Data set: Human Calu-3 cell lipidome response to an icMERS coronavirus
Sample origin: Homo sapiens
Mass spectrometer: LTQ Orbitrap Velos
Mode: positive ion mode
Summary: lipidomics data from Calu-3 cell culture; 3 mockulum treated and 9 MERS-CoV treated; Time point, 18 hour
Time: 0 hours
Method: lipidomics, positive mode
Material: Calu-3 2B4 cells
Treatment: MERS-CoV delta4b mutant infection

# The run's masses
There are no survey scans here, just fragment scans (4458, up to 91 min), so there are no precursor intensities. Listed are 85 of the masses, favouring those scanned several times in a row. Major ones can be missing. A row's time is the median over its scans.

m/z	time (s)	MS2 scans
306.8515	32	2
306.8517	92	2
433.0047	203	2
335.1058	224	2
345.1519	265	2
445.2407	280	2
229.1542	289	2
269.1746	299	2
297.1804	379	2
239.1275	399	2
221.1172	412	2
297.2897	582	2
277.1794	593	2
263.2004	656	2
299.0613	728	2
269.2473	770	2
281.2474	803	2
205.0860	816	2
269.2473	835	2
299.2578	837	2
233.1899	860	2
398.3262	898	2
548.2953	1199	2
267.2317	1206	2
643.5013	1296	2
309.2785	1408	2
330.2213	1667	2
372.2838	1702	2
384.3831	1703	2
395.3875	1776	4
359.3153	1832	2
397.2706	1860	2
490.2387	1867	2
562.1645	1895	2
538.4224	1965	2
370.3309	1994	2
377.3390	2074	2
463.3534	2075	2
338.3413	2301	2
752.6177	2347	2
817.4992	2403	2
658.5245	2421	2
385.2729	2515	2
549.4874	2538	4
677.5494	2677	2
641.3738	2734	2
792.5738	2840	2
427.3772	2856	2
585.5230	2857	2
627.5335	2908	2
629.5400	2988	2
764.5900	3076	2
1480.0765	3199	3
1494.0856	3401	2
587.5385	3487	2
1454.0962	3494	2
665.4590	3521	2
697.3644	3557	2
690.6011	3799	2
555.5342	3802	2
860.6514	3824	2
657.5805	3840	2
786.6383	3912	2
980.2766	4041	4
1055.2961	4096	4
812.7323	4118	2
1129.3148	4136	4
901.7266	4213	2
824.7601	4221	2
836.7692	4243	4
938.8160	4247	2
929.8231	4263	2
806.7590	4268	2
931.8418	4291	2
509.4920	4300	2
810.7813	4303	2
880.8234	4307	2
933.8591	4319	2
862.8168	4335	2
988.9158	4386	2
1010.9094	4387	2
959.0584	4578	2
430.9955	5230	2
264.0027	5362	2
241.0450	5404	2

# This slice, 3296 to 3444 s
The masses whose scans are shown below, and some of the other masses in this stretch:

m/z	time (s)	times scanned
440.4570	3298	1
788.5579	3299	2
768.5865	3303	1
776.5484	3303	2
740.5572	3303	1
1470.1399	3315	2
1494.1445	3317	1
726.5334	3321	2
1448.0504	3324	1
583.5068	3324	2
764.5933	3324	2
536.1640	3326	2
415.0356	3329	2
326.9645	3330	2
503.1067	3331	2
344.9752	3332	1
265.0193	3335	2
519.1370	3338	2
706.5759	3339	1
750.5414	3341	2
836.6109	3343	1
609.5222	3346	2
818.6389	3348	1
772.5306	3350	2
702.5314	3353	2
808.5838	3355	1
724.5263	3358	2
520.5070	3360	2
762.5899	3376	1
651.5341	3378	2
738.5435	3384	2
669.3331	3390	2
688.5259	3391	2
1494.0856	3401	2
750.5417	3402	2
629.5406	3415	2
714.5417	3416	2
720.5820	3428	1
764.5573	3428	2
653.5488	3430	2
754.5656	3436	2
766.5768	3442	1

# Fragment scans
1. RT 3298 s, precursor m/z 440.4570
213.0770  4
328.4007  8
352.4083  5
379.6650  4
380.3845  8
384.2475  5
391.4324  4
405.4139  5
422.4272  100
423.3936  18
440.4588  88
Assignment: Best ion formula, uncertain: C27H58N3O+. A better scan would help confirm this.

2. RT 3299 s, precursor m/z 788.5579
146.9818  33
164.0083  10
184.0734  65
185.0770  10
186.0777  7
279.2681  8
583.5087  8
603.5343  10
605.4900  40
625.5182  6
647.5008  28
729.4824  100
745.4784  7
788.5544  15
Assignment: Likely the lipid PC O-36:5 (C44H80NO7P, [M+Na]+). Confidence 0.89.
Peaks: 788.5544 = C44H80NNaO7P+ precursor; 729.4824 = C41H71NaO7P+; 583.5087 = C39H67O3+; 279.2681 = C19H35O+; 164.0083 = C2H8NNaO4P+; 146.9818 = C2H5NaO4P+

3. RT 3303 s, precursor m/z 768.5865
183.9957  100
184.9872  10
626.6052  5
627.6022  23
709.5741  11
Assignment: Best ion formula, uncertain: C44H83NO7P+. A better scan would help confirm this.

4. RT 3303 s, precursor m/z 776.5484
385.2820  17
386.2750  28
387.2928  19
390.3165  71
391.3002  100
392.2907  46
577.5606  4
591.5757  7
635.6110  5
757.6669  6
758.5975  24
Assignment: Best ion formula, uncertain: C45H77NO7P+. The selected precursor is its M+2 isotope peak. Confidence 0.67.

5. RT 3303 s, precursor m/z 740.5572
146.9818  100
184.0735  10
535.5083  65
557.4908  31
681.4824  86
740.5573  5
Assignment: A weak lead: PC O-32:1, C40H80NO7P, [M+Na]+. Confidence 0.55.
Peaks: 740.5573 = C40H80NNaO7P+ precursor; 681.4824 = C37H71NaO7P+; 535.5083 = C35H67O3+; 146.9818 = C2H5NaO4P+

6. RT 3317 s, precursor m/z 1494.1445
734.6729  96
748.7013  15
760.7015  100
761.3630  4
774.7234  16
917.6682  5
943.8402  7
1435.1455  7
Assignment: Best ion formula, uncertain: C80H164N2NaO16P2+. Another ion of the same compound would help confirm this. Much of the strong signal is not assigned to this ion.

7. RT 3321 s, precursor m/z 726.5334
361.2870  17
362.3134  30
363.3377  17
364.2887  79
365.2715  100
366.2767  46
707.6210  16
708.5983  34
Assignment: Best ion formula, uncertain: C41H75NO7P+. The selected precursor is its M+2 isotope peak. Confidence 0.69.

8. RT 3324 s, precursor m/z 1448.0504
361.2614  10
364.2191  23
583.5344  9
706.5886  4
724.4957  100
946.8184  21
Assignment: Ion formula C82H149N2O14P2+; adduct and structure open. Another ion of the same compound would help confirm this. Much of the strong signal is not assigned to this ion.

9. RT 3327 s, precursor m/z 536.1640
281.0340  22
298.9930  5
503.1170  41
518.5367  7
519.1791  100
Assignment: Likely siloxane background ion. A better scan would help confirm this. Confidence 0.93.

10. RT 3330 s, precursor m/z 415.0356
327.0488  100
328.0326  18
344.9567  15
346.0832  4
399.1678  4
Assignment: Likely inorganic or metal-containing ion. A better scan would help confirm this. Confidence 0.78.

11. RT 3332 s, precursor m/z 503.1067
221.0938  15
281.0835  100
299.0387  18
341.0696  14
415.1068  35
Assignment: Likely siloxane background ion. A better scan would help confirm this. Confidence 0.93.

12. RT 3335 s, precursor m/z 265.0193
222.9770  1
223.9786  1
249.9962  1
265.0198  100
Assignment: Likely inorganic or metal-containing ion. A better scan would help confirm this. Confidence 0.78.

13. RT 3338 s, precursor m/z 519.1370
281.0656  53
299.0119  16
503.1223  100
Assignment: Likely siloxane background ion. A better scan would help confirm this. Confidence 0.93.

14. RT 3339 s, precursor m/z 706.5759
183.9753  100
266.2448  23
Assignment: Best ion formula, uncertain: C39H81NO7P+. A better scan would help confirm this.

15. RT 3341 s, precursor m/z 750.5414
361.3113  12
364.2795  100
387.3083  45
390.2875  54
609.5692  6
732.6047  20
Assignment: Best ion formula, uncertain: C43H77NO7P+. A better scan would help confirm this.

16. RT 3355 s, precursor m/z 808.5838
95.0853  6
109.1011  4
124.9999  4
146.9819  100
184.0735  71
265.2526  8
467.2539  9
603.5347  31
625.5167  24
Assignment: A weak lead: PC 36:2, C44H84NO8P, [M+Na]+. A better scan would help confirm this. Confidence 0.62.
Peaks: 603.5347 = C39H71O4+; 467.2539 = C23H41NaO6P+; 265.2526 = C18H33O+; 146.9819 = C2H5NaO4P+; 109.1011 = C8H13+; 95.0853 = C7H11+

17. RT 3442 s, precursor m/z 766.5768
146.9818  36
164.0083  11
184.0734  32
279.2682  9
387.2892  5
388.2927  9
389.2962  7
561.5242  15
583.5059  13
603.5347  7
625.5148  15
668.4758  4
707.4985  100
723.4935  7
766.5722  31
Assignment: Best ion formula, uncertain: C44H81NO7P+. A better scan would help confirm this. Confidence 0.59.
Peaks: 766.5722 = C44H81NO7P+ precursor; 707.4985 = C41H72O7P+; 625.5148 = C34H74O7P+; 603.5347 = C39H71O4+; 583.5059 = C39H67O3+; 561.5242 = C37H69O3+; 387.2892 = C25H39O3+; 279.2682 = C19H35O+; 184.0734 = C5H15NO4P+

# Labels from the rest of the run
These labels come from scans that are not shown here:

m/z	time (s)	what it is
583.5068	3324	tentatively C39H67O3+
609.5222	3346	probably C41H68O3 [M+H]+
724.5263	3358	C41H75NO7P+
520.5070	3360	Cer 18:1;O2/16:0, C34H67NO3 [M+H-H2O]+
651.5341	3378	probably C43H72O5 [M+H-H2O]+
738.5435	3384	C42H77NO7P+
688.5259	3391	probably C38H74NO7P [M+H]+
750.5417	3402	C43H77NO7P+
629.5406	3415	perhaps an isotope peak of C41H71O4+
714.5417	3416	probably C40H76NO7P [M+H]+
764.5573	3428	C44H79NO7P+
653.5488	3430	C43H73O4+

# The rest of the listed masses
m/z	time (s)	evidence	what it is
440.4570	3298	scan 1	tentatively C27H58N3O+
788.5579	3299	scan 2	likely PC O-36:5, C44H80NO7P [M+Na]+
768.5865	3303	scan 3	tentatively C44H83NO7P+
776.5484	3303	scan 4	perhaps an isotope peak of C45H77NO7P+
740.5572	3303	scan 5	tentatively PC O-32:1, C40H80NO7P [M+Na]+
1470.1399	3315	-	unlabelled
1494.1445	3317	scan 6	tentatively C80H164N2NaO16P2+ (the spectrum may be mixed)
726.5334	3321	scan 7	perhaps an isotope peak of C41H75NO7P+
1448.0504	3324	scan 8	probably C82H149N2O14P2+ (the spectrum may be mixed)
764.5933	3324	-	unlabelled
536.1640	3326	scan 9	probably a siloxane background ion
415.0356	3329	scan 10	probably an inorganic or metal-containing ion
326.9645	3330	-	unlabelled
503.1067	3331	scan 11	probably a siloxane background ion
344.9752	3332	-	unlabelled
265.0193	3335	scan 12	probably an inorganic or metal-containing ion
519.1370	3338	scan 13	probably a siloxane background ion
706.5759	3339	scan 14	tentatively C39H81NO7P+
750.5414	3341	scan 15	tentatively C43H77NO7P+
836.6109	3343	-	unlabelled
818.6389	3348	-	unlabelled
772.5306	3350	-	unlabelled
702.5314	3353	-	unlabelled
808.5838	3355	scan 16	tentatively PC 36:2, C44H84NO8P [M+Na]+
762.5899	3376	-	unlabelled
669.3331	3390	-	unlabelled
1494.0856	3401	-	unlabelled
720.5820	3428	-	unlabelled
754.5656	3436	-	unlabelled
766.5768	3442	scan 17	tentatively C44H81NO7P+